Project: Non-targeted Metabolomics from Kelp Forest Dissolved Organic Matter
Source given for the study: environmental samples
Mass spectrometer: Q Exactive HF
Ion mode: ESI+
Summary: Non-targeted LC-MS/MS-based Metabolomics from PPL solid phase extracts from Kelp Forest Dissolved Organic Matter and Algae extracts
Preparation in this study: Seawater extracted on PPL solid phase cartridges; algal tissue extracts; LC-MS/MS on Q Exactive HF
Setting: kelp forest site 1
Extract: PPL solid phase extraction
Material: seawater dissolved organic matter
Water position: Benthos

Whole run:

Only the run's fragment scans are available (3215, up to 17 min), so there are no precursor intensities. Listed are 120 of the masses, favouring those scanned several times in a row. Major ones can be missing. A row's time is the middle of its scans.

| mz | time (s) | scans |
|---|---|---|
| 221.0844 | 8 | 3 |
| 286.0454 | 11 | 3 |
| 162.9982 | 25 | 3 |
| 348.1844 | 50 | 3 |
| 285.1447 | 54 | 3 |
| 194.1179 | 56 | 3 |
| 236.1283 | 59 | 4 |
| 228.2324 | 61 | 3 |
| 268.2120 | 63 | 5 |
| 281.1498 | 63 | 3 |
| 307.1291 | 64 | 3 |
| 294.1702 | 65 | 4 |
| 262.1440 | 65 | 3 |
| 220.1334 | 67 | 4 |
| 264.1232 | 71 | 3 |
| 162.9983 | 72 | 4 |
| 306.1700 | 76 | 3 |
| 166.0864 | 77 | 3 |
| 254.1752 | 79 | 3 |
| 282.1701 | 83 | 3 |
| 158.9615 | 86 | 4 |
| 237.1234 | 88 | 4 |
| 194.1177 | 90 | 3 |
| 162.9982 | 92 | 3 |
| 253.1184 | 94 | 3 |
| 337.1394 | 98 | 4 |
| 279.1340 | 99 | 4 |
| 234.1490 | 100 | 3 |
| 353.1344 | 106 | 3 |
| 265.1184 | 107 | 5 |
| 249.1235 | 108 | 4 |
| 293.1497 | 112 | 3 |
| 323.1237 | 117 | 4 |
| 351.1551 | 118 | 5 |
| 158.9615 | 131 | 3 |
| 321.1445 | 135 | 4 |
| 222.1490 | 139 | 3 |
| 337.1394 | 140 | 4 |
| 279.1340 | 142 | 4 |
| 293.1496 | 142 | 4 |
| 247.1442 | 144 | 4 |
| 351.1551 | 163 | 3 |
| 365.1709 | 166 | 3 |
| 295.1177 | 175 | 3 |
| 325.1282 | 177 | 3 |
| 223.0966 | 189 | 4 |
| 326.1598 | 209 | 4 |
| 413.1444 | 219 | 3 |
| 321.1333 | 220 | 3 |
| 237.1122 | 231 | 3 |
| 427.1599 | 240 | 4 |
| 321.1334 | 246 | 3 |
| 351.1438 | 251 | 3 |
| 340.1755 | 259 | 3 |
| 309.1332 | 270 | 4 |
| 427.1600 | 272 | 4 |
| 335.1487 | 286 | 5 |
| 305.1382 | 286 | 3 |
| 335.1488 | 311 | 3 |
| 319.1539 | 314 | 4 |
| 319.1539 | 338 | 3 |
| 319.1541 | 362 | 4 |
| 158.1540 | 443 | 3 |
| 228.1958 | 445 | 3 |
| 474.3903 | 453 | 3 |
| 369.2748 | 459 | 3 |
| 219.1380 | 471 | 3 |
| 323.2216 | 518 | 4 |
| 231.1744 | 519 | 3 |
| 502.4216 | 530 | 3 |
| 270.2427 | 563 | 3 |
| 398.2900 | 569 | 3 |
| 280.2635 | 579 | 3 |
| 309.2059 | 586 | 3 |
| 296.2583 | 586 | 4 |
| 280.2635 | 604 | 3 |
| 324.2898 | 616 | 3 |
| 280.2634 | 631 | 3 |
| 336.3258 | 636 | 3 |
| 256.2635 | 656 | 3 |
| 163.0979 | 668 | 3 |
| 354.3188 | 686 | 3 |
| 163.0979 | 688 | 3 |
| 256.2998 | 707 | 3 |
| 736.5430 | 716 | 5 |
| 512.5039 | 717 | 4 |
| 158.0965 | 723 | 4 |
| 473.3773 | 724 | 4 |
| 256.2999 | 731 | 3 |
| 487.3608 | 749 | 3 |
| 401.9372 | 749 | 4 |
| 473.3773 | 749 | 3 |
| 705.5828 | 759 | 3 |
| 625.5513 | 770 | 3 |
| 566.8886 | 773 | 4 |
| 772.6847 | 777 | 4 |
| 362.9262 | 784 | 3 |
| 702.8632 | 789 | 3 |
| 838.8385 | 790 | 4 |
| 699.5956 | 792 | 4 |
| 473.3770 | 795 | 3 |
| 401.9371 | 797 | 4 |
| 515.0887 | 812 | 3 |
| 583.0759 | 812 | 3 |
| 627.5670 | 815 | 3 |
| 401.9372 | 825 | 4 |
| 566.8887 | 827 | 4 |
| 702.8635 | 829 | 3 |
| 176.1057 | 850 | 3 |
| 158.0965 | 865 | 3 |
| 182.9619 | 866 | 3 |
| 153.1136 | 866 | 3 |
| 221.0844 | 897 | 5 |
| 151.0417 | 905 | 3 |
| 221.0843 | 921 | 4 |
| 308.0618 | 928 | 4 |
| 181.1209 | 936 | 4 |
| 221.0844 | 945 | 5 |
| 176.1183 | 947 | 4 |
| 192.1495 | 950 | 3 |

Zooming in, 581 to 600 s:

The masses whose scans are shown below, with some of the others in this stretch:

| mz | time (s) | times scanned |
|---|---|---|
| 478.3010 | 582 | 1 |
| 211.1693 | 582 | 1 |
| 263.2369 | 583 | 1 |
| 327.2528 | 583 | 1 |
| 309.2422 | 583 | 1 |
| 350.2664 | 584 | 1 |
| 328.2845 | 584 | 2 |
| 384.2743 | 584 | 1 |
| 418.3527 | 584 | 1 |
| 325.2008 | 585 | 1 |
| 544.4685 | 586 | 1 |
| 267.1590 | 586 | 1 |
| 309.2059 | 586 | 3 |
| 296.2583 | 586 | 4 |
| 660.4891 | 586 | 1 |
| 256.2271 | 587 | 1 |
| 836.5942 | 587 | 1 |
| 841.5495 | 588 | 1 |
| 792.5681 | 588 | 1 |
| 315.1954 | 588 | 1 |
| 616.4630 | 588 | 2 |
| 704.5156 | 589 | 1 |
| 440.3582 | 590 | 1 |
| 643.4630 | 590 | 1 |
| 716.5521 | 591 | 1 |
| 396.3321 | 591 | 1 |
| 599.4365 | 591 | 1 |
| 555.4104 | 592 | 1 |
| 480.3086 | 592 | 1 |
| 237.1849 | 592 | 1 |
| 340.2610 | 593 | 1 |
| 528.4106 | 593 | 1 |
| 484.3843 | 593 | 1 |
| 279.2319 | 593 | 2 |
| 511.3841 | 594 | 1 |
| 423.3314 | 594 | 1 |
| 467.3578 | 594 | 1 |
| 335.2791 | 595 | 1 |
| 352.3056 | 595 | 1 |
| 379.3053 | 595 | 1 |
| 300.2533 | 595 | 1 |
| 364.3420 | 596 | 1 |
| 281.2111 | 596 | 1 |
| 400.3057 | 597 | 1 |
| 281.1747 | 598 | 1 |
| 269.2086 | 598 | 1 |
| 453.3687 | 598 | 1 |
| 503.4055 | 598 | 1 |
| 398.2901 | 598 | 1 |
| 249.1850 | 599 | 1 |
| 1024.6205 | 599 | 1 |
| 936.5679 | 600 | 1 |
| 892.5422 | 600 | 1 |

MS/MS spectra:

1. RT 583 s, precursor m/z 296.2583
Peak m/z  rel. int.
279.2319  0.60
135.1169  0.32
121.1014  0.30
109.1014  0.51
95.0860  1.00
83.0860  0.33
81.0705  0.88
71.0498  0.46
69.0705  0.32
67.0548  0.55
Ion formula C18H34NO2+; adduct and structure open. Confidence 1.00.
Peak assignments: m/z 67.0548 C5H7+; m/z 69.0705 C5H9+; m/z 71.0498 C4H7O+; m/z 81.0705 C6H9+; m/z 83.0860 C6H11+; m/z 95.0860 C7H11+; m/z 109.1014 C8H13+; m/z 121.1014 C9H13+; m/z 135.1169 C10H15+; m/z 279.2319 C18H31O2+ (NH3 lost)

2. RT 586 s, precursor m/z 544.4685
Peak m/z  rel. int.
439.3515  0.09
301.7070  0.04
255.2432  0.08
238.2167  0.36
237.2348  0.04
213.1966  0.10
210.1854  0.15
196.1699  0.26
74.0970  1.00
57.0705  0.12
Low-mass fragments fit 74.0970 C4H12N+, 57.0705 C4H9+. Candidate ion formulas, none certain: C30H62N3O5+, score 0.32. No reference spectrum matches.

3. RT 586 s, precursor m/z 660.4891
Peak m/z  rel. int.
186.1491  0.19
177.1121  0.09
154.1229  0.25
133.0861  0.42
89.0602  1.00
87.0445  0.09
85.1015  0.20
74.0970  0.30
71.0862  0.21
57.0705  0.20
Ion formula C32H70NO12+; adduct and structure open. Confidence 1.00. Class: Organooxygen compounds.
Peak assignments: m/z 57.0705 C4H9+; m/z 71.0862 C5H11+; m/z 85.1015 C6H13+; m/z 87.0445 C4H7O2+; m/z 89.0602 C4H9O2+; m/z 133.0861 C6H13O3+; m/z 154.1229 C9H16NO+; m/z 177.1121 C8H17O4+; m/z 186.1491 C10H20NO2+

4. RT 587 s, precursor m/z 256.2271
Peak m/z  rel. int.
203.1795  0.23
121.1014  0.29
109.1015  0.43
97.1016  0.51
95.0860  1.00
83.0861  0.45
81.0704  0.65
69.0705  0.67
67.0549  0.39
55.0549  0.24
Ion formula C15H30NO2+; adduct and structure open. Confidence 1.00.
Peak assignments: m/z 55.0549 C4H7+; m/z 67.0549 C5H7+; m/z 69.0705 C5H9+; m/z 81.0704 C6H9+; m/z 83.0861 C6H11+; m/z 95.0860 C7H11+; m/z 97.1016 C7H13+; m/z 109.1015 C8H13+; m/z 121.1014 C9H13+; m/z 203.1795 C15H23+ (2 H2O + NH3 lost)

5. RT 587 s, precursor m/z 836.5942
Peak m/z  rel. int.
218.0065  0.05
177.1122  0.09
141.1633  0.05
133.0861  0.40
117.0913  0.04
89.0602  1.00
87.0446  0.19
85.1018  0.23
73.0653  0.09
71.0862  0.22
Likely formula C40H82O16 ([M+NH4]+, ion C40H86NO16+). Confidence 0.90. Class: Organooxygen compounds.
Ranked candidates for C40H82O16 [M+NH4]+: 48% CCCCCCCCCCOCCOCCOCCOCCOCCOCCOCCOCCOCCOCCOCCOCCOCCOCCOCCO; 52% none of these
Peak assignments: m/z 71.0862 C5H11+; m/z 73.0653 C4H9O+; m/z 85.1018 C6H13+; m/z 87.0446 C4H7O2+; m/z 89.0602 C4H9O2+; m/z 117.0913 C6H13O2+; m/z 133.0861 C6H13O3+; m/z 141.1633 C10H21+; m/z 177.1122 C8H17O4+

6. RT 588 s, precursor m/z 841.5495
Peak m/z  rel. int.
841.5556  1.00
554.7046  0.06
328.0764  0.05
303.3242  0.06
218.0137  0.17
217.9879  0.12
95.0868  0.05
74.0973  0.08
Appears at about the same time as scan 5, and the two masses fit one molecule, C40H82O16, as [M+NH4]+ there and [M+Na]+ here. The ion is then C40H82NaO16+.

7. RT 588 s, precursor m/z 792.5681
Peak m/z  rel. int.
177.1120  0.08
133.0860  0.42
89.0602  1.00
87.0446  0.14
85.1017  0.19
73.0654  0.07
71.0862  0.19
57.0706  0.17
Likely CCCCCCCCCCOCCOCCOCCOCCOCCOCCOCCOCCOCCOCCOCCOCCOCCOCCO or a close isomer (C38H78O15, [M+NH4]+). Confidence 0.71. Class: Organooxygen compounds.
Peak assignments: m/z 57.0706 C4H9+; m/z 71.0862 C5H11+; m/z 73.0654 C4H9O+; m/z 85.1017 C6H13+; m/z 87.0446 C4H7O2+; m/z 89.0602 C4H9O2+; m/z 133.0860 C6H13O3+; m/z 177.1120 C8H17O4+

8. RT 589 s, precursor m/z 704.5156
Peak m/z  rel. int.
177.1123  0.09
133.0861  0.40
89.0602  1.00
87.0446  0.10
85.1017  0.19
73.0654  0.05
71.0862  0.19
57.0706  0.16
[M+NH4]+ of C34H70O13; a weak lead is CCCCCCCCCCOCCOCCOCCOCCOCCOCCOCCOCCOCCOCCOCCOCCO or something close to it. Confidence 0.58. Class: Organooxygen compounds.
Peak assignments: m/z 57.0706 C4H9+; m/z 71.0862 C5H11+; m/z 73.0654 C4H9O+; m/z 85.1017 C6H13+; m/z 87.0446 C4H7O2+; m/z 89.0602 C4H9O2+; m/z 133.0861 C6H13O3+; m/z 177.1123 C8H17O4+

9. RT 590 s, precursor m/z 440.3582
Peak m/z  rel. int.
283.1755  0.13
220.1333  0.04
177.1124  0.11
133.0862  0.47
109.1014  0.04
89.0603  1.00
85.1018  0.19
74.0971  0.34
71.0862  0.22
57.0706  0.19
Ion formula C22H50NO7+; adduct and structure open. Confidence 1.00. Class: Organooxygen compounds.
Peak assignments: m/z 57.0706 C4H9+; m/z 71.0862 C5H11+; m/z 85.1018 C6H13+; m/z 89.0603 C4H9O2+; m/z 109.1014 C8H13+; m/z 133.0862 C6H13O3+; m/z 177.1124 C8H17O4+; m/z 283.1755 C12H27O7+

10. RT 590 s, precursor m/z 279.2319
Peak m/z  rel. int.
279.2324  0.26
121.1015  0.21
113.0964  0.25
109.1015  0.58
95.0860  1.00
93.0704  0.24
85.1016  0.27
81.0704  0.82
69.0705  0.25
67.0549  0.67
Ion formula C18H31O2+; adduct and structure open. Confidence 1.00. Class: Fatty Acyls.
Peak assignments: m/z 67.0549 C5H7+; m/z 69.0705 C5H9+; m/z 81.0704 C6H9+; m/z 85.1016 C6H13+; m/z 93.0704 C7H9+; m/z 95.0860 C7H11+; m/z 109.1015 C8H13+; m/z 113.0964 C7H13O+; m/z 121.1015 C9H13+; m/z 279.2324 precursor

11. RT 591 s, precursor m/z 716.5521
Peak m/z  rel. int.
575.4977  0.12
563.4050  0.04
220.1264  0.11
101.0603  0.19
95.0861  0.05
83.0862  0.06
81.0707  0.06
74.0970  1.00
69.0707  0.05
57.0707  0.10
Best ion formula, uncertain: C36H78NO12+. This spectrum alone may not be enough to confirm it. Confidence 0.64.
Peak assignments: m/z 57.0707 C4H9+; m/z 69.0707 C5H9+; m/z 81.0707 C6H9+; m/z 83.0862 C6H11+; m/z 95.0861 C7H11+; m/z 101.0603 C5H9O2+

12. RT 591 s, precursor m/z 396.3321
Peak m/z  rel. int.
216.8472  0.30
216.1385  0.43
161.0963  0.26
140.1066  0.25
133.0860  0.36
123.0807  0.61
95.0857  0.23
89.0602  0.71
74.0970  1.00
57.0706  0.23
Best ion formula, uncertain: C20H46NO6+. Confidence 0.84. Class: Organooxygen compounds.
Peak assignments: m/z 57.0706 C4H9+; m/z 89.0602 C4H9O2+; m/z 95.0857 C7H11+; m/z 123.0807 C8H11O+; m/z 133.0860 C6H13O3+; m/z 161.0963 C11H13O+

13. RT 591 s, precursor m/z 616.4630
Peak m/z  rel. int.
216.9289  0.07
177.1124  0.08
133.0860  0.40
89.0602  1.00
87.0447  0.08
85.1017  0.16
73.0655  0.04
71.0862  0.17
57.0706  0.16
Likely formula C30H62O11 ([M+NH4]+, ion C30H66NO11+). Confidence 0.98. Class: Organooxygen compounds.
Ranked candidates for C30H62O11 [M+NH4]+: 46% CCCCCCCCCCOCCOCCOCCOCCOCCOCCOCCOCCOCCOCCO; 54% none of these
Peak assignments: m/z 57.0706 C4H9+; m/z 71.0862 C5H11+; m/z 73.0655 C4H9O+; m/z 85.1017 C6H13+; m/z 87.0447 C4H7O2+; m/z 89.0602 C4H9O2+; m/z 133.0860 C6H13O3+; m/z 177.1124 C8H17O4+

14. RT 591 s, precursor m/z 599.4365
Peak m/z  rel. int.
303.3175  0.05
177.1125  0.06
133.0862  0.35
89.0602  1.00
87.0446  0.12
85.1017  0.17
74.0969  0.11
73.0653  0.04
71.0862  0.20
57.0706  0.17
Appears at about the same time as scan 13, and the two masses fit one molecule, C30H62O11, as [M+NH4]+ there and [M+H]+ here. [M+H]+ of C30H62O11; a weak lead is CCCCCCCCCCOCCOCCOCCOCCOCCOCCOCCOCCOCCOCCO or something close to it. Confidence 0.59. Class: Organooxygen compounds.
Peak assignments: m/z 57.0706 C4H9+; m/z 71.0862 C5H11+; m/z 73.0653 C4H9O+; m/z 85.1017 C6H13+; m/z 87.0446 C4H7O2+; m/z 89.0602 C4H9O2+; m/z 133.0862 C6H13O3+; m/z 177.1125 C8H17O4+

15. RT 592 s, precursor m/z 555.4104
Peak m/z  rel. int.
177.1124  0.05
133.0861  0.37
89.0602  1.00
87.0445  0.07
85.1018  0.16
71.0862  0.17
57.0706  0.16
[M+H]+ of C28H58O10; a weak lead is CCCCCCCCCCOCCOCCOCCOCCOCCOCCOCCOCCOCCO or something close to it. Confidence 0.53. Class: Organooxygen compounds.
Peak assignments: m/z 57.0706 C4H9+; m/z 71.0862 C5H11+; m/z 85.1018 C6H13+; m/z 87.0445 C4H7O2+; m/z 89.0602 C4H9O2+; m/z 133.0861 C6H13O3+; m/z 177.1124 C8H17O4+

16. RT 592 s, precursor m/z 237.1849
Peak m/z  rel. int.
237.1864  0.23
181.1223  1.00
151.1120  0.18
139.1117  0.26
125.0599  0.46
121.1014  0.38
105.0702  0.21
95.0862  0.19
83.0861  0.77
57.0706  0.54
Likely formula C15H24O2 ([M+H]+, ion C15H25O2+). Confidence 0.94. Class: Prenol lipids.
Peak assignments: m/z 57.0706 C4H9+; m/z 83.0861 C6H11+; m/z 95.0862 C7H11+; m/z 105.0702 C8H9+; m/z 121.1014 C9H13+; m/z 125.0599 C7H9O2+; m/z 139.1117 C9H15O+ (C6H10O lost); m/z 151.1120 C10H15O+ (C5H10O lost); m/z 181.1223 C11H17O2+ (C4H8 lost); m/z 237.1864 precursor

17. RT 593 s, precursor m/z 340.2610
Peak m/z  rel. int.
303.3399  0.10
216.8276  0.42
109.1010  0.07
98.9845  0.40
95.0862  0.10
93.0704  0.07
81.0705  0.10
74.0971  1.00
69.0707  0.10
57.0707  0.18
Low-mass fragments fit 109.1010 C8H13+, 95.0862 C7H11+, 93.0704 C7H9+, 81.0705 C6H9+, 74.0971 C4H12N+. No formula scored well. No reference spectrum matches.

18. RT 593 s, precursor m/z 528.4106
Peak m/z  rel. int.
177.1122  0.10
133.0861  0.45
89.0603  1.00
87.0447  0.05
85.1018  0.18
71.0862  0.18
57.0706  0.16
Likely CCCCCCCCCCOCCOCCOCCOCCOCCOCCOCCOCCO or a close isomer (C26H54O9, [M+NH4]+). Confidence 0.71. Class: Organooxygen compounds.
Peak assignments: m/z 57.0706 C4H9+; m/z 71.0862 C5H11+; m/z 85.1018 C6H13+; m/z 87.0447 C4H7O2+; m/z 89.0603 C4H9O2+; m/z 133.0861 C6H13O3+; m/z 177.1122 C8H17O4+

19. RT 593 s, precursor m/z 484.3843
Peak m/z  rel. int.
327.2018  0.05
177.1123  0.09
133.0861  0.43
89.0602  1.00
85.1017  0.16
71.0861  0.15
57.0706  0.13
[M+NH4]+ of C24H50O8; a weak lead is CCCCCCCCCCOCCOCCOCCOCCOCCOCCOCCO or something close to it. Confidence 0.67. Class: Organooxygen compounds.
Peak assignments: m/z 57.0706 C4H9+; m/z 71.0861 C5H11+; m/z 85.1017 C6H13+; m/z 89.0602 C4H9O2+; m/z 133.0861 C6H13O3+; m/z 177.1123 C8H17O4+; m/z 327.2018 C14H31O8+

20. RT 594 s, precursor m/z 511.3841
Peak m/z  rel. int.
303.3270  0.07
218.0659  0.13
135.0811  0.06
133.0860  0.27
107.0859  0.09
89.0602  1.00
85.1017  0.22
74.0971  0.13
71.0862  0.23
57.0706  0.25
Appears at about the same time as scan 18, and together they fit one molecule, C26H54O9, as [M+NH4]+ there and [M+H]+ here. [M+H]+ of C26H54O9; a weak lead is CCCCCCCCCCOCCOCCOCCOCCOCCOCCOCCOCCO or something close to it. Confidence 0.59. Class: Organooxygen compounds.
Peak assignments: m/z 57.0706 C4H9+; m/z 71.0862 C5H11+; m/z 85.1017 C6H13+; m/z 89.0602 C4H9O2+; m/z 107.0859 C8H11+; m/z 133.0860 C6H13O3+; m/z 135.0811 C9H11O+

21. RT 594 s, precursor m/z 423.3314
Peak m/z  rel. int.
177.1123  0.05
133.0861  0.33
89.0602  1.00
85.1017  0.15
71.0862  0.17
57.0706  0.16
[M+H]+ of C22H46O7; a weak lead is CCCCCCCCCCOCCOCCOCCOCCOCCOCCO or something close to it. Confidence 0.60. Class: Organooxygen compounds.
Peak assignments: m/z 57.0706 C4H9+; m/z 71.0862 C5H11+; m/z 85.1017 C6H13+; m/z 89.0602 C4H9O2+; m/z 133.0861 C6H13O3+; m/z 177.1123 C8H17O4+

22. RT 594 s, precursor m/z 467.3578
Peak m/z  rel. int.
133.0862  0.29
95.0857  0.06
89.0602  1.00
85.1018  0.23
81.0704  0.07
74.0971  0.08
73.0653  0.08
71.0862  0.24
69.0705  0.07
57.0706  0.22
Comes out with scan 19, and together they fit one molecule, C24H50O8, as [M+NH4]+ there and [M+H]+ here. [M+H]+ of C24H50O8; a weak lead is CCCCCCCCCCOCCOCCOCCOCCOCCOCCOCCO or something close to it. Confidence 0.53. Class: Organooxygen compounds.
Peak assignments: m/z 57.0706 C4H9+; m/z 69.0705 C5H9+; m/z 71.0862 C5H11+; m/z 73.0653 C4H9O+; m/z 81.0704 C6H9+; m/z 85.1018 C6H13+; m/z 89.0602 C4H9O2+; m/z 95.0857 C7H11+; m/z 133.0862 C6H13O3+

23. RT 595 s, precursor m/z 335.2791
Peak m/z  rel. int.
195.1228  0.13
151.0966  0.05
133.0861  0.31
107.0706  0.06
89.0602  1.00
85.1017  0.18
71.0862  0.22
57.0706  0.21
[M+H]+ of C18H38O5; a weak lead is 2-[2-[2-(2-decoxyethoxy)ethoxy]ethoxy]ethanol, CCCCCCCCCCOCCOCCOCCOCCO or something close to it. Confidence 0.70. Class: Organooxygen compounds.
Peak assignments: m/z 57.0706 C4H9+; m/z 71.0862 C5H11+; m/z 85.1017 C6H13+; m/z 107.0706 C4H11O3+; m/z 151.0966 C6H15O4+; m/z 195.1228 C8H19O5+

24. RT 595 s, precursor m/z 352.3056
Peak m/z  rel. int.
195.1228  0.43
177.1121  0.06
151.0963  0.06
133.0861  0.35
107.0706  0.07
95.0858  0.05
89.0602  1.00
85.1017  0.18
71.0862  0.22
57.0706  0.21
Appears at about the same time as scan 23, and together they fit one molecule, C18H38O5, as [M+H]+ there and [M+NH4]+ here. [M+NH4]+ of C18H38O5; a weak lead is 2-[2-[2-(2-decoxyethoxy)ethoxy]ethoxy]ethanol, CCCCCCCCCCOCCOCCOCCOCCO or something close to it. Confidence 0.58. Class: Organooxygen compounds.
Peak assignments: m/z 57.0706 C4H9+; m/z 71.0862 C5H11+; m/z 85.1017 C6H13+; m/z 95.0858 C7H11+; m/z 107.0706 C4H11O3+; m/z 151.0963 C6H15O4+; m/z 195.1228 C8H19O5+

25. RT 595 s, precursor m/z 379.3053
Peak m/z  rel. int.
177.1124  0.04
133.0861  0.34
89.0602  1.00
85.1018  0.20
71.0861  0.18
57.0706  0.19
[M+H]+ of C20H42O6; a weak lead is 2-[2-[2-[2-(2-decoxyethoxy)ethoxy]ethoxy]ethoxy]ethanol, CCCCCCCCCCOCCOCCOCCOCCOCCO or something close to it. Confidence 0.61. Class: Organooxygen compounds.
Peak assignments: m/z 57.0706 C4H9+; m/z 71.0861 C5H11+; m/z 85.1018 C6H13+; m/z 89.0602 C4H9O2+; m/z 133.0861 C6H13O3+; m/z 177.1124 C8H17O4+

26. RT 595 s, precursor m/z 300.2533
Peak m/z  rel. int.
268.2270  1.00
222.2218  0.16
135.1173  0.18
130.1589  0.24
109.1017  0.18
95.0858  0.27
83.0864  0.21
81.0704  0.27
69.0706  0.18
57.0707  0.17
Likely formula C17H33NO3 ([M+H]+, ion C17H34NO3+). Confidence 0.94.
Peak assignments: m/z 57.0707 C4H9+; m/z 69.0706 C5H9+; m/z 81.0704 C6H9+; m/z 83.0864 C6H11+; m/z 95.0858 C7H11+; m/z 109.1017 C8H13+; m/z 130.1589 C8H20N+; m/z 135.1173 C10H15+; m/z 222.2218 C15H28N+ (C2H6O3 lost); m/z 268.2270 C16H30NO2+ (CH4O lost)

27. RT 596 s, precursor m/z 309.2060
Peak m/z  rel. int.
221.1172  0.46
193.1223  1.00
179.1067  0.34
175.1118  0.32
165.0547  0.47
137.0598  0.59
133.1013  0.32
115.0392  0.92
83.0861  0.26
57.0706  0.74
Ion formula C18H29O4+; adduct and structure open. Confidence 1.00.
Peak assignments: m/z 57.0706 C4H9+; m/z 83.0861 C6H11+; m/z 115.0392 C5H7O3+; m/z 133.1013 C10H13+; m/z 137.0598 C8H9O2+; m/z 165.0547 C9H9O3+; m/z 175.1118 C12H15O+; m/z 179.1067 C11H15O2+; m/z 193.1223 C12H17O2+; m/z 221.1172 C13H17O3+ (C5H12O lost)

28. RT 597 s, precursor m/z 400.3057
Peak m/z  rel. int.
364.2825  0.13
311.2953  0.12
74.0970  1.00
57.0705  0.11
Ion formula C22H42NO5+; adduct and structure open. Confidence 0.96.
Peak assignments: m/z 57.0705 C4H9+; m/z 74.0970 C4H12N+; m/z 311.2953 C20H39O2+ (C2H3NO3 lost)

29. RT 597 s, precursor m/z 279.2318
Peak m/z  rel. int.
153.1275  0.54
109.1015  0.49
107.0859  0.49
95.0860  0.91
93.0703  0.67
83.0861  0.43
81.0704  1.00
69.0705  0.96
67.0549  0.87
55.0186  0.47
Ion formula C18H31O2+; adduct and structure open. Confidence 1.00. Class: Fatty Acyls.
Peak assignments: m/z 55.0186 C3H3O+; m/z 67.0549 C5H7+; m/z 69.0705 C5H9+; m/z 81.0704 C6H9+; m/z 83.0861 C6H11+; m/z 93.0703 C7H9+; m/z 95.0860 C7H11+; m/z 107.0859 C8H11+; m/z 109.1015 C8H13+; m/z 153.1275 C10H17O+

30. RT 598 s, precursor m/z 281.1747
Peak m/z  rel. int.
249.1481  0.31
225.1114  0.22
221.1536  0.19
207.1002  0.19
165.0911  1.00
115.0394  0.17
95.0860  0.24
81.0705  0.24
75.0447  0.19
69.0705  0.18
Likely formula C16H24O4 ([M+H]+, ion C16H25O4+). Confidence 0.80.
Peak assignments: m/z 69.0705 C5H9+; m/z 75.0447 C3H7O2+; m/z 81.0705 C6H9+; m/z 95.0860 C7H11+; m/z 115.0394 C5H7O3+; m/z 165.0911 C10H13O2+; m/z 221.1536 C14H21O2+ (C2H4O2 lost)

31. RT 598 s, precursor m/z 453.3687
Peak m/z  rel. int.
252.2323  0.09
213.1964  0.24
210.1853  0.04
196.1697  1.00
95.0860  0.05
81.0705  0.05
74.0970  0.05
Likely formula C26H48N2O4 ([M+H]+, ion C26H49N2O4+). Confidence 0.86.
Peak assignments: m/z 74.0970 C4H12N+; m/z 81.0705 C6H9+; m/z 95.0860 C7H11+; m/z 196.1697 C12H22NO+; m/z 210.1853 C13H24NO+; m/z 213.1964 C12H25N2O+; m/z 252.2323 C16H30NO+

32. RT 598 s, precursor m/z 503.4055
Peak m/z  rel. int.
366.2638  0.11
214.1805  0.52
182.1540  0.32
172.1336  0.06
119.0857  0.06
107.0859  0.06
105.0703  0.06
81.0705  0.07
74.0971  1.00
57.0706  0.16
Low-mass fragments fit 172.1336 C9H18NO2+, 119.0857 C9H11+, 107.0859 C8H11+, 105.0703 C8H9+, 81.0705 C6H9+, 74.0971 C4H12N+. Candidate ion formulas, none certain: C27H55N2O6+, score 0.47. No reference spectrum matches.

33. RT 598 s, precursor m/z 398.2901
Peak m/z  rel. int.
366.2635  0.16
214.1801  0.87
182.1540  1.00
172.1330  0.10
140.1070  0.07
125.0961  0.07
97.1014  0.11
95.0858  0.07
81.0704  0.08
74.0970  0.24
Ion formula C22H40NO5+; adduct and structure open. Confidence 0.95.
Peak assignments: m/z 74.0970 C4H12N+; m/z 81.0704 C6H9+; m/z 95.0858 C7H11+; m/z 97.1014 C7H13+; m/z 125.0961 C8H13O+; m/z 140.1070 C8H14NO+; m/z 172.1330 C9H18NO2+; m/z 182.1540 C11H20NO+; m/z 214.1801 C12H24NO2+

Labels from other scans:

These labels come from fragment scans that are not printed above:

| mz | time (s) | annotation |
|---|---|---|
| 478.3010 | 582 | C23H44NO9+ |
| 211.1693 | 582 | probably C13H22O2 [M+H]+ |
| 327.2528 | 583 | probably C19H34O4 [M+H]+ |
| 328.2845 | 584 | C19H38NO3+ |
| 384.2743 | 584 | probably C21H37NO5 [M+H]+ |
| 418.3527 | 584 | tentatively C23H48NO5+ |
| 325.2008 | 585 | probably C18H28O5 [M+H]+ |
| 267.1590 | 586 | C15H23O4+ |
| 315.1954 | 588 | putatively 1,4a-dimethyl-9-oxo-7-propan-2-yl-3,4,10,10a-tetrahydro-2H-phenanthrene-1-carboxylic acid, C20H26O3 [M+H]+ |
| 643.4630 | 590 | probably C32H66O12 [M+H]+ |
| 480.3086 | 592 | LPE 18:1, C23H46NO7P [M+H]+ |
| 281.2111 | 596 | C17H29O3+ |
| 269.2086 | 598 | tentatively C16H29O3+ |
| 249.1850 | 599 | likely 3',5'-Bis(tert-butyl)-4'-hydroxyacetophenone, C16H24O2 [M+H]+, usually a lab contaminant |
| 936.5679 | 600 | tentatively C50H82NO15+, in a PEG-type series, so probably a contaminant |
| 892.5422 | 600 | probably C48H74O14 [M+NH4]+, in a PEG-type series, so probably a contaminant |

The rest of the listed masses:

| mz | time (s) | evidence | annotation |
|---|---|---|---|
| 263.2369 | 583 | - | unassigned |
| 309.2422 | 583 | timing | probably [M+H-H2O]+ of the molecule that gives 327.2528 (C19H34O4) |
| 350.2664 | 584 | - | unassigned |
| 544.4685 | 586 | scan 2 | unassigned |
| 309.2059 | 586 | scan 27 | C18H29O4+ |
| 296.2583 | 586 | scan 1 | C18H34NO2+ |
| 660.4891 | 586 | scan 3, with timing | probably [M+NH4]+ of the molecule that gives 643.4630 (C32H66O12) |
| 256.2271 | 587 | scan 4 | C15H30NO2+ |
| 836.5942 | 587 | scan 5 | probably C40H82O16 [M+NH4]+ |
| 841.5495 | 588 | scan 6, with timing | probably [M+Na]+ of the molecule that gives 836.5942 (C40H82O16) |
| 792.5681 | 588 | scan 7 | likely CCCCCCCCCCOCCOCCOCCOCCOCCOCCOCCOCCOCCOCCOCCOCCOCCOCCO or an isomer, C38H78O15 [M+NH4]+, usually a lab contaminant |
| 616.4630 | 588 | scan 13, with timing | probably [M+NH4]+ of the molecule that gives 599.4365 (tentatively CCCCCCCCCCOCCOCCOCCOCCOCCOCCOCCOCCOCCOCCO or an isomer), usually a lab contaminant |
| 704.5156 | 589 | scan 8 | tentatively CCCCCCCCCCOCCOCCOCCOCCOCCOCCOCCOCCOCCOCCOCCOCCO or an isomer, C34H70O13 [M+NH4]+, usually a lab contaminant |
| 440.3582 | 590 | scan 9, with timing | probably [M+NH4]+ of the molecule that gives 423.3314 (tentatively CCCCCCCCCCOCCOCCOCCOCCOCCOCCO or an isomer), usually a lab contaminant |
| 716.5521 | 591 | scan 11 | tentatively C36H78NO12+ |
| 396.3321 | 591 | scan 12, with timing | probably [M+NH4]+ of the molecule that gives 379.3053 (C20H42O6), usually a lab contaminant |
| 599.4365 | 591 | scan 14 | tentatively CCCCCCCCCCOCCOCCOCCOCCOCCOCCOCCOCCOCCOCCO or an isomer, C30H62O11 [M+H]+, usually a lab contaminant |
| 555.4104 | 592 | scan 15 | tentatively CCCCCCCCCCOCCOCCOCCOCCOCCOCCOCCOCCOCCO or an isomer, C28H58O10 [M+H]+, usually a lab contaminant |
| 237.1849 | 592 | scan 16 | probably C15H24O2 [M+H]+ |
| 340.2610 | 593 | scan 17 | unassigned |
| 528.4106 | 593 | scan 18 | likely CCCCCCCCCCOCCOCCOCCOCCOCCOCCOCCOCCO or an isomer, C26H54O9 [M+NH4]+, usually a lab contaminant |
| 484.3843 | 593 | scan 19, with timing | probably [M+NH4]+ of the molecule that gives 467.3578 (tentatively CCCCCCCCCCOCCOCCOCCOCCOCCOCCOCCO or an isomer), usually a lab contaminant |
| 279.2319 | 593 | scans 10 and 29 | C18H31O2+ |
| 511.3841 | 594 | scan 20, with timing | probably [M+H]+ of the molecule that gives 528.4106 (likely CCCCCCCCCCOCCOCCOCCOCCOCCOCCOCCOCCO or an isomer), usually a lab contaminant |
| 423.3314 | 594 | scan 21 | tentatively CCCCCCCCCCOCCOCCOCCOCCOCCOCCO or an isomer, C22H46O7 [M+H]+, usually a lab contaminant |
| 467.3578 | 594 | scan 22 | tentatively CCCCCCCCCCOCCOCCOCCOCCOCCOCCOCCO or an isomer, C24H50O8 [M+H]+, usually a lab contaminant |
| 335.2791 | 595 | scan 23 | tentatively 2-[2-[2-(2-decoxyethoxy)ethoxy]ethoxy]ethanol or an isomer, C18H38O5 [M+H]+, usually a lab contaminant |
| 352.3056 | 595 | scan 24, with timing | probably [M+NH4]+ of the molecule that gives 335.2791 (C18H38O5), usually a lab contaminant |
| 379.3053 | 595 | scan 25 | tentatively 2-[2-[2-[2-(2-decoxyethoxy)ethoxy]ethoxy]ethoxy]ethanol or an isomer, C20H42O6 [M+H]+, usually a lab contaminant |
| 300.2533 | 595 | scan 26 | probably C17H33NO3 [M+H]+ |
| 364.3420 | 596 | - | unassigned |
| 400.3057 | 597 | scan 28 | C22H42NO5+ |
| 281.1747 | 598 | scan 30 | probably C16H24O4 [M+H]+ |
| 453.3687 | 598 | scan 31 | probably C26H48N2O4 [M+H]+ |
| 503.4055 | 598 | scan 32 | unassigned |
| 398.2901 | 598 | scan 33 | C22H40NO5+ |
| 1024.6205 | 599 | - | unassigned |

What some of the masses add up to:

- At 583 s, 2 masses probably come from one molecule, C19H34O4: 327.2528 [M+H]+ and 309.2422 [M+H-H2O]+.
- At 587 s, 2 masses probably come from one molecule, C40H82O16: 836.5942 [M+NH4]+ and 841.5495 [M+Na]+.
- At 590 s, 2 masses probably come from one molecule, C32H66O12: 643.4630 [M+H]+ and 660.4891 [M+NH4]+.
- At 591 s, 2 masses probably come from one molecule, tentatively CCCCCCCCCCOCCOCCOCCOCCOCCOCCOCCOCCOCCOCCO or an isomer (C30H62O11), usually a lab contaminant: 599.4365 [M+H]+ and 616.4630 [M+NH4]+.
- At 593 s, 2 masses probably come from one molecule, likely CCCCCCCCCCOCCOCCOCCOCCOCCOCCOCCOCCO or an isomer (C26H54O9), usually a lab contaminant: 528.4106 [M+NH4]+ and 511.3841 [M+H]+.
- At 594 s, 2 masses probably come from one molecule, tentatively CCCCCCCCCCOCCOCCOCCOCCOCCOCCO or an isomer (C22H46O7), usually a lab contaminant: 423.3314 [M+H]+ and 440.3582 [M+NH4]+.
- At 594 s, 2 masses probably come from one molecule, tentatively CCCCCCCCCCOCCOCCOCCOCCOCCOCCOCCO or an isomer (C24H50O8), usually a lab contaminant: 467.3578 [M+H]+ and 484.3843 [M+NH4]+.
- At 595 s, 2 masses probably come from one molecule, tentatively 2-[2-[2-(2-decoxyethoxy)ethoxy]ethoxy]ethanol or an isomer (C18H38O5), usually a lab contaminant: 335.2791 [M+H]+ and 352.3056 [M+NH4]+.
- At 595 s, 2 masses probably come from one molecule, tentatively 2-[2-[2-[2-(2-decoxyethoxy)ethoxy]ethoxy]ethoxy]ethanol or an isomer (C20H42O6), usually a lab contaminant: 379.3053 [M+H]+ and 396.3321 [M+NH4]+.